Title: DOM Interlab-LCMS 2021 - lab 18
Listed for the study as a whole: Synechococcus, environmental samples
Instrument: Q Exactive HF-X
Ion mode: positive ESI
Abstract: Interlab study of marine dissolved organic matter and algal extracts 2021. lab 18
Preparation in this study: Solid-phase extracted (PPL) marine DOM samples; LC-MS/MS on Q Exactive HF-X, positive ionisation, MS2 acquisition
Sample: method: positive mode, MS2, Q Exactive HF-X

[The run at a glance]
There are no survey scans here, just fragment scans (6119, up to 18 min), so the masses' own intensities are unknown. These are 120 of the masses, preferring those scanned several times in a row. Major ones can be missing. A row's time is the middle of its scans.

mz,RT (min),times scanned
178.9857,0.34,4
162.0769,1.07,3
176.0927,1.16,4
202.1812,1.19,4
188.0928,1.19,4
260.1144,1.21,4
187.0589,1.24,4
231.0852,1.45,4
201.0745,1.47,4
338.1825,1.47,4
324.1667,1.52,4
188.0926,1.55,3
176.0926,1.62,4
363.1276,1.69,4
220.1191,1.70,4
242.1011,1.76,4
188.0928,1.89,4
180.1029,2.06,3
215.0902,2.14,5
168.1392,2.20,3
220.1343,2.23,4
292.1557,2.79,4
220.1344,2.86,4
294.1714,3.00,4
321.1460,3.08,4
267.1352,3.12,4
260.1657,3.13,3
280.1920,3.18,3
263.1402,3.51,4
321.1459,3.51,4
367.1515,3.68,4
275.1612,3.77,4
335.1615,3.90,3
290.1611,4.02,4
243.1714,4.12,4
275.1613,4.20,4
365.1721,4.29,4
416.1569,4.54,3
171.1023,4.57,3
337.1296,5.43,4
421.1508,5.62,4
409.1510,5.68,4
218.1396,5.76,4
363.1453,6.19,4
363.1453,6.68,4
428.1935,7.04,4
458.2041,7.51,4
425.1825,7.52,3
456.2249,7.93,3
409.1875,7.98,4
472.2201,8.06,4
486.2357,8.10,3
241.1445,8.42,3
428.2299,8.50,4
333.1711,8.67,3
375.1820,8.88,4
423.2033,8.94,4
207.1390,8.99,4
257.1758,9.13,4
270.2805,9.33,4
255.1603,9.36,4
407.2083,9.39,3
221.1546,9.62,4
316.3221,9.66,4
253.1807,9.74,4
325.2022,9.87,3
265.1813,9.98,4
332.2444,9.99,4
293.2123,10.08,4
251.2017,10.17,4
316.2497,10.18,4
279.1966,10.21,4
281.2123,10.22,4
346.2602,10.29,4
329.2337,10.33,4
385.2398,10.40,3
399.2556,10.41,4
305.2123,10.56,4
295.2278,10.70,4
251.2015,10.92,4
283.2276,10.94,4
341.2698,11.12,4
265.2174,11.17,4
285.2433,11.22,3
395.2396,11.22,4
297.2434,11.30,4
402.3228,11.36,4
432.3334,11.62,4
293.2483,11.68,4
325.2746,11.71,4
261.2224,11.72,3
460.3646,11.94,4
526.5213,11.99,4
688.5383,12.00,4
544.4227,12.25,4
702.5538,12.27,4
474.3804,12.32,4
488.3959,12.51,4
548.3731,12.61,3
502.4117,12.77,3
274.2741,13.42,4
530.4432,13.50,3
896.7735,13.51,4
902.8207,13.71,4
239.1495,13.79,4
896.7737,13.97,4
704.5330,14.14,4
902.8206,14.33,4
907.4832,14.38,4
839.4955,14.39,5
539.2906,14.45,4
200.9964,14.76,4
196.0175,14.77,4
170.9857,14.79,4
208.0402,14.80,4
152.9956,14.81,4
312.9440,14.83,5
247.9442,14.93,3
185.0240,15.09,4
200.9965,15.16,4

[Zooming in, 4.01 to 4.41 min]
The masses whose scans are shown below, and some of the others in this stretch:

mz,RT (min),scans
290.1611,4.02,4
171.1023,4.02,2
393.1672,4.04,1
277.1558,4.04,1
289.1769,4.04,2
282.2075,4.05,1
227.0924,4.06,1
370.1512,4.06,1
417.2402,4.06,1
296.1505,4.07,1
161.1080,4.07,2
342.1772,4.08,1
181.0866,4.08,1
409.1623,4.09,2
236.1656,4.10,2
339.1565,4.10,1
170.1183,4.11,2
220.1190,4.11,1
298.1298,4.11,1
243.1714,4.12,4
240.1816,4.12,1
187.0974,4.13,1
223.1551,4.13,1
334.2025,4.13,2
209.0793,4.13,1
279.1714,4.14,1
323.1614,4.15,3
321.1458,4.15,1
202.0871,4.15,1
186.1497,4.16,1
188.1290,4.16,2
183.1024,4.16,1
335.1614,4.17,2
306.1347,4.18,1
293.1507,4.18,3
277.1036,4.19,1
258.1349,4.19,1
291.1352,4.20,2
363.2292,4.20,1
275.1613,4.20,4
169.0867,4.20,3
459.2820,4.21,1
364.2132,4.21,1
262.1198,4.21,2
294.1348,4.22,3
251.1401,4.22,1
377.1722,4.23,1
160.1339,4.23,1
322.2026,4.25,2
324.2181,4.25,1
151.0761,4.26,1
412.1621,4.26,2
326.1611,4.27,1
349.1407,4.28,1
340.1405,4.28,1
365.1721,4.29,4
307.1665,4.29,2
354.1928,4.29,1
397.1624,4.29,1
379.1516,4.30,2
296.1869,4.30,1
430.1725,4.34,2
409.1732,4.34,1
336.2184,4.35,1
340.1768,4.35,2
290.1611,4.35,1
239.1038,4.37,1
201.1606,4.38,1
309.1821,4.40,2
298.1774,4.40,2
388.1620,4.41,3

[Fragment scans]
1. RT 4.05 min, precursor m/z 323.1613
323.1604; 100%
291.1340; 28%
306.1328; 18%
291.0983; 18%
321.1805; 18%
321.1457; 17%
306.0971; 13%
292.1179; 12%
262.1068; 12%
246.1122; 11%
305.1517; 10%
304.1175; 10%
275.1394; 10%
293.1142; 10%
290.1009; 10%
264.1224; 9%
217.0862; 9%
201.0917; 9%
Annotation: C16H23N2O5+; most likely C16H19NO5 as [M+NH4]+. No structure assigned.
Peaks:
  201.0917 C13H13O2+
  217.0862 C13H13O3+
  246.1122 C14H16NO3+ (C2H7NO2 lost)
  262.1068 C14H16NO4+ (C2H7NO lost)
  264.1224 C14H18NO4+ (C2H5NO lost)
  275.1394 C15H19N2O3+ (CH4O2 lost)
  291.1340 C15H19N2O4+ (CH4O lost)
  292.1179 C15H18NO5+ (CH5N lost)
  293.1142 C14H17N2O5+ (C2H6 lost)
  305.1517 C16H21N2O4+ (H2O lost)
  306.1328 C16H20NO5+ (NH3 lost)
  323.1604 C16H23N2O5+ (precursor)

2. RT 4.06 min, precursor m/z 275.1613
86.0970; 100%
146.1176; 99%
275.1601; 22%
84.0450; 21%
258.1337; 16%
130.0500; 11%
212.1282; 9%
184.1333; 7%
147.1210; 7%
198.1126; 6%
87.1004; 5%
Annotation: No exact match. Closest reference: gamma-Glutamylleucine, CC(C)CC(N=C(O)CCC(N)C(=O)O)C(=O)O ([M+H]+ 261.1445), shifted by +14.0157 (+CH2). That gives C12H22N2O5 ([M+H]+). Probably one more CH2 (methylated form or homolog); the site is not known.
Peaks:
  84.0450 C4H6NO+
  86.0970 C5H12N+
  130.0500 C5H8NO3+
  146.1176 C7H16NO2+
  184.1333 C10H18NO2+ (C2H5NO3 lost)
  198.1126 C10H16NO3+ (C2H7NO2 lost)
  212.1282 C11H18NO3+ (CH5NO2 lost)
  258.1337 C12H20NO5+ (NH3 lost)
  275.1601 C12H23N2O5+ (precursor)

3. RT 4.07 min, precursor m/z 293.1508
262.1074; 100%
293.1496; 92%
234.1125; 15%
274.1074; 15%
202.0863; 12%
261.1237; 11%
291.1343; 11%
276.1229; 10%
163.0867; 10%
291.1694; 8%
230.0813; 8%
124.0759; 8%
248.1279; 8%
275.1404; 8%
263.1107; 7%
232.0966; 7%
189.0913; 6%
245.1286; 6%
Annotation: Best ion formula, uncertain: C15H21N2O4+.
Peaks:
  124.0759 C7H10NO+
  163.0867 C9H11N2O+
  189.0913 C12H13O2+
  202.0863 C12H12NO2+ (C3H9NO2 lost)
  230.0813 C13H12NO3+
  232.0966 C13H14NO3+ (C2H7NO lost)
  234.1125 C13H16NO3+ (C2H5NO lost)
  245.1286 C14H17N2O2+ (CH4O2 lost)
  248.1279 C14H18NO3+ (CH3NO lost)
  261.1237 C14H17N2O3+ (CH4O lost)
  262.1074 C14H16NO4+ (CH5N lost)
  275.1404 C15H19N2O3+ (H2O lost)
  276.1229 C15H18NO4+ (NH3 lost)
  293.1496 C15H21N2O4+ (precursor)

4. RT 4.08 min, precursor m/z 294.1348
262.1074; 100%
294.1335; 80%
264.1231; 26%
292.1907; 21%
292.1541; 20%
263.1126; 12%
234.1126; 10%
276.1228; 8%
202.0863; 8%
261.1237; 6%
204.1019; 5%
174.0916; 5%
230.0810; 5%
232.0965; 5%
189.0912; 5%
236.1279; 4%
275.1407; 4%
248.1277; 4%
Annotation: Composition C15H20NO5+; not identified further.
Peaks:
  174.0916 C11H12NO+
  189.0912 C12H13O2+
  202.0863 C12H12NO2+ (C3H8O3 lost)
  204.1019 C12H14NO2+ (C3H6O3 lost)
  230.0810 C13H12NO3+
  232.0965 C13H14NO3+ (C2H6O2 lost)
  234.1126 C13H16NO3+ (C2H4O2 lost)
  236.1279 C13H18NO3+ (C2H2O2 lost)
  248.1277 C14H18NO3+ (CH2O2 lost)
  262.1074 C14H16NO4+ (CH4O lost)
  264.1231 C14H18NO4+ (CH2O lost)
  276.1228 C15H18NO4+ (H2O lost)
  294.1335 C15H20NO5+ (precursor)

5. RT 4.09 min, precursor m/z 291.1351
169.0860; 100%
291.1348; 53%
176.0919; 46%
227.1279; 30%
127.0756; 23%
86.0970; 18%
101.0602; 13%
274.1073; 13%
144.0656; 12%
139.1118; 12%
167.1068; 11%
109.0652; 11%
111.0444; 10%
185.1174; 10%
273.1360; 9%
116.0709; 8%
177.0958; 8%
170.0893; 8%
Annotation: Best ion formula, uncertain: C15H19N2O4+.
Peaks:
  86.0970 C5H12N+
  101.0602 C5H9O2+
  109.0652 C7H9O+
  111.0444 C6H7O2+
  116.0709 C5H10NO2+
  127.0756 C7H11O2+
  139.1118 C9H15O+
  144.0656 C6H10NO3+
  167.1068 C10H15O2+
  169.0860 C9H13O3+
  176.0919 C7H14NO4+
  274.1073 C15H16NO4+ (NH3 lost)
  291.1348 C15H19N2O4+ (precursor)

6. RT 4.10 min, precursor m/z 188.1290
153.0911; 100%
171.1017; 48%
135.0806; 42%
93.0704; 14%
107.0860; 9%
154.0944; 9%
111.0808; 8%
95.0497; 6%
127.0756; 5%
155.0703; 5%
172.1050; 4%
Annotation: C9H18NO3+; most likely C9H14O3 as [M+NH4]+. No structure assigned. Class: Lactones.
Peaks:
  93.0704 C7H9+
  95.0497 C6H7O+
  107.0860 C8H11+
  111.0808 C7H11O+ (C2H7NO2 lost)
  127.0756 C7H11O2+ (C2H7NO lost)
  135.0806 C9H11O+ (2 H2O + NH3 lost)
  153.0911 C9H13O2+ (H2O + NH3 lost)
  171.1017 C9H15O3+ (NH3 lost)
Chance of each structure for C9H14O3 [M+NH4]+:
  5-(4-oxopentyl)oxolan-2-one, CC(=O)CCCC1CCC(=O)O1, p=0.22
  6-(3-oxobutyl)oxan-2-one, CC(=O)CCC1CCCC(=O)O1, p=0.04
  other, p=0.74

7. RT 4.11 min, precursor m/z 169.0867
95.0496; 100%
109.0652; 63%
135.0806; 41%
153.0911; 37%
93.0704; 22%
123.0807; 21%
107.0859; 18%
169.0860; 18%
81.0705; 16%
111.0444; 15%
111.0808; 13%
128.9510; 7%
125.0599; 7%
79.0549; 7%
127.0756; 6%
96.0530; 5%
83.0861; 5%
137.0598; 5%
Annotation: Composition C9H13O3+; not identified further.
Peaks:
  79.0549 C6H7+ (C3H6O3 lost)
  81.0705 C6H9+ (C3H4O3 lost)
  83.0861 C6H11+ (C3H2O3 lost)
  93.0704 C7H9+ (C2H4O3 lost)
  95.0496 C6H7O+ (C3H6O2 lost)
  107.0859 C8H11+ (CH2O3 lost)
  109.0652 C7H9O+ (C2H4O2 lost)
  111.0444 C6H7O2+ (C3H6O lost)
  111.0808 C7H11O+ (C2H2O2 lost)
  123.0807 C8H11O+ (CH2O2 lost)
  125.0599 C7H9O2+ (C2H4O lost)
  127.0756 C7H11O2+ (C2H2O lost)
  137.0598 C8H9O2+ (CH4O lost)
  169.0860 C9H13O3+ (precursor)

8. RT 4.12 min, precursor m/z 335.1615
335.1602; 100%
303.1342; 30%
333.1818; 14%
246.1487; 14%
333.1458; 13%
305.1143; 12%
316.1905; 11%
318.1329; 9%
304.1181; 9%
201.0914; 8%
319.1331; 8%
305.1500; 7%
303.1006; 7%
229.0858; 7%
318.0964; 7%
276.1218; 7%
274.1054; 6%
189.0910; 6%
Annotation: Best ion formula, uncertain: C17H23N2O5+.
Peaks:
  189.0910 C12H13O2+
  201.0914 C13H13O2+
  229.0858 C14H13O3+
  246.1487 C15H20NO2+ (C2H3NO3 lost)
  303.1342 C16H19N2O4+ (CH4O lost)
  304.1181 C16H18NO5+ (CH5N lost)
  305.1143 C15H17N2O5+ (C2H6 lost)
  305.1500 C16H21N2O4+ (CH2O lost)
  318.1329 C17H20NO5+ (NH3 lost)
  335.1602 C17H23N2O5+ (precursor)

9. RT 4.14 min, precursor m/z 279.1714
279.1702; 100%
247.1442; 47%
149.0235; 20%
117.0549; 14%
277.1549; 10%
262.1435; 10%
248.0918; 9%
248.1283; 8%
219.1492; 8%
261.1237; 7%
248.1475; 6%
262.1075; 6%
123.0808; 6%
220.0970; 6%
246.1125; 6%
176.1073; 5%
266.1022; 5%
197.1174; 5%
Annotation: Best ion formula, uncertain: C15H23N2O3+.
Peaks:
  117.0549 C5H9O3+
  123.0808 C8H11O+
  149.0235 C8H5O3+
  176.1073 C11H14NO+
  197.1174 C11H17O3+ (C4H6N2 lost)
  219.1492 C13H19N2O+ (C2H4O2 lost)
  220.0970 C12H14NO3+ (C3H9N lost)
  247.1442 C14H19N2O2+ (CH4O lost)
  248.1283 C14H18NO3+ (CH5N lost)
  262.1435 C15H20NO3+ (NH3 lost)
  279.1702 C15H23N2O3+ (precursor)

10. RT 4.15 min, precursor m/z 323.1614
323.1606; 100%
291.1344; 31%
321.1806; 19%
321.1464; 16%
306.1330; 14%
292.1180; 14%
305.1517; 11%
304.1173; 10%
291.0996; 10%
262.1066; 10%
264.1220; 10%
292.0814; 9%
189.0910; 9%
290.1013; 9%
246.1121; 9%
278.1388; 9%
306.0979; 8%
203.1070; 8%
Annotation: C16H23N2O5+; most likely C16H19NO5 as [M+NH4]+. No structure assigned.
Peaks:
  189.0910 C12H13O2+
  203.1070 C13H15O2+
  246.1121 C14H16NO3+ (C2H7NO2 lost)
  262.1066 C14H16NO4+ (C2H7NO lost)
  278.1388 C15H20NO4+ (CH3NO lost)
  291.1344 C15H19N2O4+ (CH4O lost)
  292.1180 C15H18NO5+ (CH5N lost)
  305.1517 C16H21N2O4+ (H2O lost)
  306.1330 C16H20NO5+ (NH3 lost)
  323.1606 C16H23N2O5+ (precursor)

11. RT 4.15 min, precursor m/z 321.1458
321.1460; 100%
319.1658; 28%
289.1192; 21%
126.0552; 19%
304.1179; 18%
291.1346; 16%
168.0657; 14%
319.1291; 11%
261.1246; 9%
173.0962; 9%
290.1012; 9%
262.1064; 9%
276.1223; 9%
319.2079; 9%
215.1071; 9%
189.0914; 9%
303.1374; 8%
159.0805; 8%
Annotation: Best ion formula, uncertain: C16H21N2O5+.
Peaks:
  126.0552 C6H8NO2+
  159.0805 C11H11O+
  168.0657 C8H10NO3+
  173.0962 C12H13O+
  189.0914 C12H13O2+
  215.1071 C14H15O2+
  261.1246 C14H17N2O3+ (C2H4O2 lost)
  276.1223 C15H18NO4+ (CH3NO lost)
  289.1192 C15H17N2O4+ (CH4O lost)
  291.1346 C15H19N2O4+ (CH2O lost)
  304.1179 C16H18NO5+ (NH3 lost)
  321.1460 C16H21N2O5+ (precursor)

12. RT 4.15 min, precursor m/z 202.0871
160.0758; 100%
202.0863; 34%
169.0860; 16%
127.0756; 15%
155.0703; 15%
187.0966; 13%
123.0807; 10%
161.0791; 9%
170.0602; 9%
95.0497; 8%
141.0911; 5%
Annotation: Best ion formula, uncertain: C12H12NO2+.
Peaks:
  95.0497 C6H7O+
  160.0758 C10H10NO+ (C2H2O lost)
  170.0602 C11H8NO+ (CH4O lost)
  202.0863 C12H12NO2+ (precursor)

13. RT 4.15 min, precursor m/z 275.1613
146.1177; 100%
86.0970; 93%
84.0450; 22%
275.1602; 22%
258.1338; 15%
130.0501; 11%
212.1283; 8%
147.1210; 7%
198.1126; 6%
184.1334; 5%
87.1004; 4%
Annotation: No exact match. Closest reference: gamma-Glutamylleucine, CC(C)CC(N=C(O)CCC(N)C(=O)O)C(=O)O ([M+H]+ 261.1445), shifted by +14.0157 (+CH2). Formula C12H22N2O5, [M+H]+. Most simply one more CH2 (methylated form or homolog), position undetermined. Treat the relationship as a lead only.
Peaks:
  84.0450 C4H6NO+
  86.0970 C5H12N+
  130.0501 C5H8NO3+
  146.1177 C7H16NO2+
  184.1334 C10H18NO2+ (C2H5NO3 lost)
  198.1126 C10H16NO3+ (C2H7NO2 lost)
  212.1283 C11H18NO3+ (CH5NO2 lost)
  258.1338 C12H20NO5+ (NH3 lost)
  275.1602 C12H23N2O5+ (precursor)

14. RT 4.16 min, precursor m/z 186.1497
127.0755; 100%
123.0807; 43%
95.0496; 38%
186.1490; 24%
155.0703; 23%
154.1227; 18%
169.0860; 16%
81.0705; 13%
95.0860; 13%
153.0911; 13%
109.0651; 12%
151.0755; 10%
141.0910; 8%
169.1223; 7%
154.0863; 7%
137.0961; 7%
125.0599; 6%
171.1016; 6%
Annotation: C10H20NO2+; most likely C10H16O2 as [M+NH4]+. No structure assigned.
Peaks:
  81.0705 C6H9+
  95.0496 C6H7O+
  95.0860 C7H11+ (C3H9NO2 lost)
  109.0651 C7H9O+
  123.0807 C8H11O+
  127.0755 C7H11O2+ (C3H9N lost)
  137.0961 C9H13O+
  141.0910 C8H13O2+ (C2H7N lost)
  154.1227 C9H16NO+ (CH4O lost)
  169.1223 C10H17O2+ (NH3 lost)
  186.1490 C10H20NO2+ (precursor)

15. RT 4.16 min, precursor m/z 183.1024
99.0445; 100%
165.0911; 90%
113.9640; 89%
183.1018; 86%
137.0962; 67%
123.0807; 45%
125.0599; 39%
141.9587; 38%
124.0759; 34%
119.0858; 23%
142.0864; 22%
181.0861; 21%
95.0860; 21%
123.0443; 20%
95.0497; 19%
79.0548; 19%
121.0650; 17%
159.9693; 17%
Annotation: Composition C10H15O3+; not identified further.
Peaks:
  79.0548 C6H7+
  95.0497 C6H7O+ (C4H8O2 lost)
  95.0860 C7H11+ (C3H4O3 lost)
  99.0445 C5H7O2+ (C5H8O lost)
  119.0858 C9H11+ (CH2O2 + H2O lost)
  121.0650 C8H9O+ (C2H6O2 lost)
  123.0443 C7H7O2+ (C3H8O lost)
  123.0807 C8H11O+ (C2H4O2 lost)
  125.0599 C7H9O2+ (C3H6O lost)
  137.0962 C9H13O+ (CH2O2 lost)
  165.0911 C10H13O2+ (H2O lost)
  183.1018 C10H15O3+ (precursor)

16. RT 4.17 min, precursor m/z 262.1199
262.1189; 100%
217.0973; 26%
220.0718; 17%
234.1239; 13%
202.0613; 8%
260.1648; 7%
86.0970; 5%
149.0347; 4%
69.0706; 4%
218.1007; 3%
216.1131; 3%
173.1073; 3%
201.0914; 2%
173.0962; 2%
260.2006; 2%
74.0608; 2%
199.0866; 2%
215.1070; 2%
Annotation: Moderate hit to Imazapyr, CC(C)C1(C)N=C(c2ncccc2C(=O)O)NC1=O; C13H15N3O3 as [M+H]+. The formula is firmer than the structure.
Peaks:
  69.0706 C5H9+
  86.0970 C5H12N+
  149.0347 C7H5N2O2+
  173.1073 C11H13N2+ (C2H3NO3 lost)
  199.0866 C12H11N2O+ (CH5NO2 lost)
  202.0613 C10H8N3O2+ (C3H8O lost)
  216.1131 C12H14N3O+ (CH2O2 lost)
  217.0973 C12H13N2O2+ (CH3NO lost)
  220.0718 C10H10N3O3+ (C3H6 lost)
  234.1239 C12H16N3O2+ (CO lost)
  262.1189 C13H16N3O3+ (precursor)

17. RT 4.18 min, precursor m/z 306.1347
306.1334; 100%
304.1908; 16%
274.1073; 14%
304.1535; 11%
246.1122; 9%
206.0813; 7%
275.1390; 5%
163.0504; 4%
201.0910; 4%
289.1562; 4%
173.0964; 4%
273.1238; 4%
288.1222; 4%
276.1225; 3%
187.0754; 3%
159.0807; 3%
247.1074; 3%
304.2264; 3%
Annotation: Appears at about the same time as scan 1, and together they fit one molecule, C16H19NO5, as [M+NH4]+ there and [M+H]+ here. Without that clue: Mass differences fit CH4O to 274.1073, C2H4O2 to 246.1122.

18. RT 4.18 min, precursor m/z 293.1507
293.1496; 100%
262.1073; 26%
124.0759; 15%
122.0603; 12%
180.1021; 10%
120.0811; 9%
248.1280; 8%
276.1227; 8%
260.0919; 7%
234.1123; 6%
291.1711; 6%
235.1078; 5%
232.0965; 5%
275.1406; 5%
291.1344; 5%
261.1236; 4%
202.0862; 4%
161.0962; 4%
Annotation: C15H21N2O4+; most likely C15H17NO4 as [M+NH4]+. No structure assigned.
Peaks:
  120.0811 C8H10N+
  122.0603 C7H8NO+
  124.0759 C7H10NO+
  161.0962 C11H13O+
  180.1021 C10H14NO2+
  202.0862 C12H12NO2+ (C3H9NO2 lost)
  232.0965 C13H14NO3+ (C2H7NO lost)
  234.1123 C13H16NO3+ (C2H5NO lost)
  235.1078 C12H15N2O3+ (C3H6O lost)
  248.1280 C14H18NO3+ (CH3NO lost)
  261.1236 C14H17N2O3+ (CH4O lost)
  262.1073 C14H16NO4+ (CH5N lost)
  275.1406 C15H19N2O3+ (H2O lost)
  276.1227 C15H18NO4+ (NH3 lost)
  293.1496 C15H21N2O4+ (precursor)

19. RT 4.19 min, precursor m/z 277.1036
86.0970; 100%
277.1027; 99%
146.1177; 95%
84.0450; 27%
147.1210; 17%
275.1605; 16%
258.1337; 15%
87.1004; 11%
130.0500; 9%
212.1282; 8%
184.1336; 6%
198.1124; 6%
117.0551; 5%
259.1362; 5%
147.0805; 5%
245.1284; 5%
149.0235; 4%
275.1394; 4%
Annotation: Fragments with one fitting formula: 130.0500 C5H8NO3+, 86.0970 C5H12N+, 84.0450 C4H6NO+. Ranked ion formulas (unconfirmed): C10H17N2O7+ 0.47.

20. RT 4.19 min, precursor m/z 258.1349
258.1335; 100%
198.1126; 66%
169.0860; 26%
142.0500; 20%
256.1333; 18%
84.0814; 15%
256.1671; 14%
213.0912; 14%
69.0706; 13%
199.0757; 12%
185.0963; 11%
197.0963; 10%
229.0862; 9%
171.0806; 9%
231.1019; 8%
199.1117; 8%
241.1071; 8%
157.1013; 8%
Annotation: Elutes with scan 2, and together they fit one molecule, C12H22N2O5, as [M+H]+ there and [M+H-NH3]+ here. That would make the ion C12H20NO5+.

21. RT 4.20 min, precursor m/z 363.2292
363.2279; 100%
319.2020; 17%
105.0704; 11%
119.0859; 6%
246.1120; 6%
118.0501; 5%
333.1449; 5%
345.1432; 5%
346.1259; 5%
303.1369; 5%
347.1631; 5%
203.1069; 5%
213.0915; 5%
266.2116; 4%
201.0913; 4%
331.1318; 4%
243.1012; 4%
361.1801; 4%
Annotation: Best ion formula, uncertain: C20H31N2O4+. Another ion of the same compound would help confirm this.
Peaks:
  105.0704 C8H9+
  118.0501 C4H8NO3+
  119.0859 C9H11+
  201.0913 C13H13O2+
  203.1069 C13H15O2+
  246.1120 C14H16NO3+
  266.2116 C16H28NO2+ (C4H3NO2 lost)
  319.2020 C18H27N2O3+ (C2H4O lost)
  363.2279 C20H31N2O4+ (precursor)

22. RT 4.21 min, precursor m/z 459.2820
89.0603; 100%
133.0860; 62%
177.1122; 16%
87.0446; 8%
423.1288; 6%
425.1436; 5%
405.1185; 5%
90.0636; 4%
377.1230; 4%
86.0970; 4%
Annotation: Likely decaethylene glycol, OCCOCCOCCOCCOCCOCCOCCOCCOCCOCCO (C20H42O11, [M+H]+).
Peaks:
  87.0446 C4H7O2+
  89.0603 C4H9O2+ (*CCOCCO)
  133.0860 C6H13O3+ (*CCOCCOCCO)
  177.1122 C8H17O4+ (*CCOCCOCCOCCO)
Chance of each structure for C20H42O11 [M+H]+:
  decaethylene glycol, OCCOCCOCCOCCOCCOCCOCCOCCOCCOCCO, p=0.87
  other, p=0.13

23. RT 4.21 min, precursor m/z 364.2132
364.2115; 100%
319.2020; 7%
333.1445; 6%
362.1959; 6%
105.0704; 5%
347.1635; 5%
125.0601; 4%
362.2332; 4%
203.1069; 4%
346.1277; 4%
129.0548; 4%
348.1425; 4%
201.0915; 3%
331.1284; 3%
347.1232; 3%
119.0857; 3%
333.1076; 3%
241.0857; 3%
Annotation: Composition C20H30NO5+; not identified further.

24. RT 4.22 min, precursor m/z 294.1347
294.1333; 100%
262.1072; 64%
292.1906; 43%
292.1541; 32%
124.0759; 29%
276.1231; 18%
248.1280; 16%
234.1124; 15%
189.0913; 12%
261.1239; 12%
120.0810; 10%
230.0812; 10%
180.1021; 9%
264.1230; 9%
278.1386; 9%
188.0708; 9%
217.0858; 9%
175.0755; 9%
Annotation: Composition C15H20NO5+; not identified further.
Peaks:
  120.0810 C8H10N+
  124.0759 C7H10NO+
  175.0755 C11H11O2+
  180.1021 C10H14NO2+
  188.0708 C11H10NO2+
  189.0913 C12H13O2+
  217.0858 C13H13O3+ (C2H7NO2 lost)
  230.0812 C13H12NO3+
  234.1124 C13H16NO3+ (C2H4O2 lost)
  248.1280 C14H18NO3+ (CH2O2 lost)
  262.1072 C14H16NO4+ (CH4O lost)
  264.1230 C14H18NO4+ (CH2O lost)
  276.1231 C15H18NO4+ (H2O lost)
  294.1333 C15H20NO5+ (precursor)

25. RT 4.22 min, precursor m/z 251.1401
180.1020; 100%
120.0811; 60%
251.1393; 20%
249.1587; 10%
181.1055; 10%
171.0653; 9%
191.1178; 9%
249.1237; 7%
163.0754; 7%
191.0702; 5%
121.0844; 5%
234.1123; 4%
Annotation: Tentatively COC(=O)C(Cc1ccccc1)NC(=O)C(C)N or a related isomer (C13H18N2O3, [M+H]+). Class: Carboxylic acids and derivatives.
Peaks:
  120.0811 C8H10N+
  163.0754 C10H11O2+ (C3H8N2O lost)
  180.1020 C10H14NO2+ (C3H5NO lost)
  191.0702 C11H11O3+ (C2H8N2 lost)
  191.1178 C11H15N2O+ (C2H4O2 lost)
  234.1123 C13H16NO3+ (NH3 lost)
  251.1393 C13H19N2O3+ (precursor)
Chance of each structure for C13H18N2O3 [M+H]+:
  COC(=O)C(Cc1ccccc1)NC(=O)C(C)N, p=0.23
  other, p=0.77

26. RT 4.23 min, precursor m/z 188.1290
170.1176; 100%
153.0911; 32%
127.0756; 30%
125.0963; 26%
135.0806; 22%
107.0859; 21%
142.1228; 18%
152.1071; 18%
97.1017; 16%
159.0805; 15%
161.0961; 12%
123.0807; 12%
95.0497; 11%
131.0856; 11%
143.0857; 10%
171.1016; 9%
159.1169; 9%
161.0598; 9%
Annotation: C9H18NO3+; most likely C9H17NO3 as [M+H]+. No structure assigned. Class: Fatty Acyls.
Peaks:
  95.0497 C6H7O+
  97.1017 C7H13+ (C2H5NO3 lost)
  107.0859 C8H11+
  123.0807 C8H11O+
  125.0963 C8H13O+ (CH5NO2 lost)
  127.0756 C7H11O2+ (C2H7NO lost)
  135.0806 C9H11O+ (2 H2O + NH3 lost)
  142.1228 C8H16NO+ (CH2O2 lost)
  152.1071 C9H14NO+ (2 H2O lost)
  153.0911 C9H13O2+ (H2O + NH3 lost)
  170.1176 C9H16NO2+ (H2O lost)
  171.1016 C9H15O3+ (NH3 lost)
Chance of each structure for C9H17NO3 [M+H]+:
  9-amino-9-oxononanoic acid, NC(=O)CCCCCCCC(=O)O, p=0.37
  8-amino-7-oxononanoic acid, CC(N)C(=O)CCCCCC(=O)O, p=0.07
  8-amino-2-methyl-8-oxooctanoic acid, CC(CCCCCC(N)=O)C(=O)O, p=0.05
  other, p=0.51

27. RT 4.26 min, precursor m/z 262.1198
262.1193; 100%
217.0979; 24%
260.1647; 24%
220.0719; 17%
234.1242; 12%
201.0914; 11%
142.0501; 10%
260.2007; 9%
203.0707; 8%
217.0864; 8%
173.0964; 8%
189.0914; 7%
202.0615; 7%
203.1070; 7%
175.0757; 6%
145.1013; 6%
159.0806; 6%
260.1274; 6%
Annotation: Tentatively Imazapyr, CC(C)C1(C)NC(c2ncccc2C(=O)O)=NC1=O or a related isomer (C13H15N3O3, [M+H]+).
Peaks:
  142.0501 C6H8NO3+
  145.1013 C11H13+
  159.0806 C11H11O+
  173.0964 C12H13O+ (CH3N3O2 lost)
  175.0757 C11H11O2+ (C2H5N3O lost)
  189.0914 C12H13O2+ (CH3N3O lost)
  202.0615 C10H8N3O2+ (C3H8O lost)
  203.0707 C12H11O3+ (CH5N3 lost)
  217.0979 C12H13N2O2+ (CH3NO lost)
  220.0719 C10H10N3O3+ (C3H6 lost)
  234.1242 C12H16N3O2+ (CO lost)
  262.1193 C13H16N3O3+ (precursor)
Chance of each structure for C13H15N3O3 [M+H]+:
  Imazapyr, CC(C)C1(C)NC(c2ncccc2C(=O)O)=NC1=O, p=0.10
  other, p=0.90

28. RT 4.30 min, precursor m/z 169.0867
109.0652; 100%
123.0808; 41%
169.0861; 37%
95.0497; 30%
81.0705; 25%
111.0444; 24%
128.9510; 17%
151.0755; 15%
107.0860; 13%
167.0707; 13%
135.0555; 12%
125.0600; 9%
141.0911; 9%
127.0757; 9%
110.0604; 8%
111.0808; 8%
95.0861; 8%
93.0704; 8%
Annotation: Composition C9H13O3+; not identified further.
Peaks:
  81.0705 C6H9+ (C3H4O3 lost)
  93.0704 C7H9+ (C2H4O3 lost)
  95.0497 C6H7O+ (C3H6O2 lost)
  95.0861 C7H11+ (C2H2O3 lost)
  107.0860 C8H11+ (CH2O3 lost)
  109.0652 C7H9O+ (C2H4O2 lost)
  111.0444 C6H7O2+ (C3H6O lost)
  111.0808 C7H11O+ (C2H2O2 lost)
  123.0808 C8H11O+ (CH2O2 lost)
  125.0600 C7H9O2+ (C2H4O lost)
  127.0757 C7H11O2+ (C2H2O lost)
  141.0911 C8H13O2+ (CO lost)
  151.0755 C9H11O2+ (H2O lost)
  169.0861 C9H13O3+ (precursor)

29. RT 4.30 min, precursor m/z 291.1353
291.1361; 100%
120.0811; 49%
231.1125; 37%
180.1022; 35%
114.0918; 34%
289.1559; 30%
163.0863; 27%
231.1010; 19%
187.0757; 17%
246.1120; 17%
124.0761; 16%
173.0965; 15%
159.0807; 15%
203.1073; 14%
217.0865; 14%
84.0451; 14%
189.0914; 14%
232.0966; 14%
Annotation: Best ion formula, uncertain: C15H19N2O4+.
Peaks:
  84.0451 C4H6NO+
  114.0918 C6H12NO+
  120.0811 C8H10N+
  124.0761 C7H10NO+
  159.0807 C11H11O+
  163.0863 C9H11N2O+
  173.0965 C12H13O+
  180.1022 C10H14NO2+
  187.0757 C12H11O2+
  189.0914 C12H13O2+
  203.1073 C13H15O2+ (C2H4N2O2 lost)
  217.0865 C13H13O3+ (C2H6N2O lost)
  231.1010 C14H15O3+ (CH4N2O lost)
  231.1125 C13H15N2O2+ (C2H4O2 lost)
  232.0966 C13H14NO3+ (C2H5NO lost)
  246.1120 C14H16NO3+ (CH3NO lost)
  291.1361 C15H19N2O4+ (precursor)

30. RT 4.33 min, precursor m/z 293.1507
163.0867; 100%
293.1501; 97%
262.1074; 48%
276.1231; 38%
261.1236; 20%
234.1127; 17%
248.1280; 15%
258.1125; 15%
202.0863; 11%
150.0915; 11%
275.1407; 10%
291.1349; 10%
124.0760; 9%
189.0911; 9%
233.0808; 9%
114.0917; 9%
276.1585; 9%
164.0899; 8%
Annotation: C15H21N2O4+; most likely C15H17NO4 as [M+NH4]+. No structure assigned.
Peaks:
  114.0917 C6H12NO+
  124.0760 C7H10NO+
  150.0915 C9H12NO+
  163.0867 C9H11N2O+
  189.0911 C12H13O2+
  202.0863 C12H12NO2+ (C3H9NO2 lost)
  233.0808 C13H13O4+ (C2H8N2 lost)
  234.1127 C13H16NO3+ (C2H5NO lost)
  248.1280 C14H18NO3+ (CH3NO lost)
  258.1125 C15H16NO3+ (H2O + NH3 lost)
  261.1236 C14H17N2O3+ (CH4O lost)
  262.1074 C14H16NO4+ (CH5N lost)
  275.1407 C15H19N2O3+ (H2O lost)
  276.1231 C15H18NO4+ (NH3 lost)
  293.1501 C15H21N2O4+ (precursor)

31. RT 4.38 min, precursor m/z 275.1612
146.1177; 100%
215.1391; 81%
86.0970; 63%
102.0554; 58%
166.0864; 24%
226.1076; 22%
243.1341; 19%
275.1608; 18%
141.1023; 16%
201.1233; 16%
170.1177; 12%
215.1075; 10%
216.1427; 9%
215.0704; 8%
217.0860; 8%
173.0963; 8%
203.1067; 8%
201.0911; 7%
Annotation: C12H23N2O5+; most likely C12H22N2O5 as [M+H]+. No structure assigned. Class: Carboxylic acids and derivatives.
Peaks:
  86.0970 C5H12N+
  102.0554 C4H8NO2+
  141.1023 C7H13N2O+
  146.1177 C7H16NO2+
  166.0864 C9H12NO2+
  170.1177 C9H16NO2+
  201.1233 C9H17N2O3+ (C3H6O2 lost)
  215.1391 C10H19N2O3+ (C2H4O2 lost)
  226.1076 C11H16NO4+
  243.1341 C11H19N2O4+ (CH4O lost)
  275.1608 C12H23N2O5+ (precursor)

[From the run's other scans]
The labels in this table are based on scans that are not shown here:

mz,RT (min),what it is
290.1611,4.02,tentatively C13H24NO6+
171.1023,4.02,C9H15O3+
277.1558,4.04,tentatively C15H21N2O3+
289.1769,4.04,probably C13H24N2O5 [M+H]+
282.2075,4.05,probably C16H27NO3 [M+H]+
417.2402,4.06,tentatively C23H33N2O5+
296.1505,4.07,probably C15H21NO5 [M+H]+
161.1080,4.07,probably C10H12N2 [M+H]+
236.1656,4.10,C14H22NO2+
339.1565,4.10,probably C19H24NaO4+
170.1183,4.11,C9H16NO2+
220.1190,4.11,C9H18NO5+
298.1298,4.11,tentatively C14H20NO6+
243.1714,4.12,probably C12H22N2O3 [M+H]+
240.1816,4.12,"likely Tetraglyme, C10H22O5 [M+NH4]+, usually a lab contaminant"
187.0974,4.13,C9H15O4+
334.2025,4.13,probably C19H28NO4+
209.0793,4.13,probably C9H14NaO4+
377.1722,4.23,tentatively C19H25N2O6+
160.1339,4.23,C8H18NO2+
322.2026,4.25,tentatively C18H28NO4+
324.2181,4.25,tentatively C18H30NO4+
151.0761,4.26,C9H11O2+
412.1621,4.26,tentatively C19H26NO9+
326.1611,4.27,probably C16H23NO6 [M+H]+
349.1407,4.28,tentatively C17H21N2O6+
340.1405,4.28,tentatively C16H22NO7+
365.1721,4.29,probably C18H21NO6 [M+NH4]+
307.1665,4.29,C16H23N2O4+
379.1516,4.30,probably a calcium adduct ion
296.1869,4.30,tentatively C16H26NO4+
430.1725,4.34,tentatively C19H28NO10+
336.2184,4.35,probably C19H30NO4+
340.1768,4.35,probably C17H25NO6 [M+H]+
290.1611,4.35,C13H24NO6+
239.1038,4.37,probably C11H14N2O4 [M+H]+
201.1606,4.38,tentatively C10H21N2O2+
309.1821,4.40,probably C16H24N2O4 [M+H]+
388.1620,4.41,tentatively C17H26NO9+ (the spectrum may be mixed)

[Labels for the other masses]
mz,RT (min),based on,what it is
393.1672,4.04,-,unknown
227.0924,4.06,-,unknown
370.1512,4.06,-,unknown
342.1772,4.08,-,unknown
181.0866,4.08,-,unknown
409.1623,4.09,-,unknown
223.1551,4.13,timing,"probably [M+H]+ of the molecule that gives 240.1816 (likely Tetraglyme), usually a lab contaminant"
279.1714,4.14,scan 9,tentatively C15H23N2O3+
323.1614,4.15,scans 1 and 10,probably C16H19NO5 [M+NH4]+
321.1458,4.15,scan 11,tentatively C16H21N2O5+
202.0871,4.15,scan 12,tentatively C12H12NO2+
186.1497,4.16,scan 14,probably C10H16O2 [M+NH4]+
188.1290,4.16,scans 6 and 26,probably C9H14O3 [M+NH4]+
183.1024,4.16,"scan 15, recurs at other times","C10H15O3+ (perhaps background, or a peak's tail)"
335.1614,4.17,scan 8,tentatively C17H23N2O5+
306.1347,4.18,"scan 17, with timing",probably [M+H]+ of the molecule that gives 323.1614 (C16H19NO5)
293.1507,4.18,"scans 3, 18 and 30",probably C15H17NO4 [M+NH4]+
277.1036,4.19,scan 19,unknown
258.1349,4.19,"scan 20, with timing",probably [M+H-NH3]+ of the molecule that gives 275.1613 (C12H22N2O5)
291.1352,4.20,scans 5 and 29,tentatively C15H19N2O4+
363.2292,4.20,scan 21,tentatively C20H31N2O4+
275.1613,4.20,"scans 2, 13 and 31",probably C12H22N2O5 [M+H]+
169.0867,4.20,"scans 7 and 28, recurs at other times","C9H13O3+ (perhaps background, or a peak's tail)"
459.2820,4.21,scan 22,"likely decaethylene glycol, C20H42O11 [M+H]+, usually a lab contaminant"
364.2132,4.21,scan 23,probably C20H30NO5+
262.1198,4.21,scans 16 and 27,"tentatively Imazapyr or an isomer, C13H15N3O3 [M+H]+"
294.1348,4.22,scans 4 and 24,C15H20NO5+
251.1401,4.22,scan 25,"tentatively COC(=O)C(Cc1ccccc1)NC(=O)C(C)N or an isomer, C13H18N2O3 [M+H]+"
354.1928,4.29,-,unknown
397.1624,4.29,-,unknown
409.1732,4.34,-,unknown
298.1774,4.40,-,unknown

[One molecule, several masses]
- At 4.12 min, 2 masses probably come from one molecule, likely Tetraglyme (C10H22O5), usually a lab contaminant: 240.1816 [M+NH4]+ and 223.1551 [M+H]+.
- At 4.15 min, 2 masses probably come from one molecule, C16H19NO5: 323.1614 [M+NH4]+ and 306.1347 [M+H]+.
- At 4.20 min, 2 masses probably come from one molecule, C12H22N2O5: 275.1613 [M+H]+ and 258.1349 [M+H-NH3]+.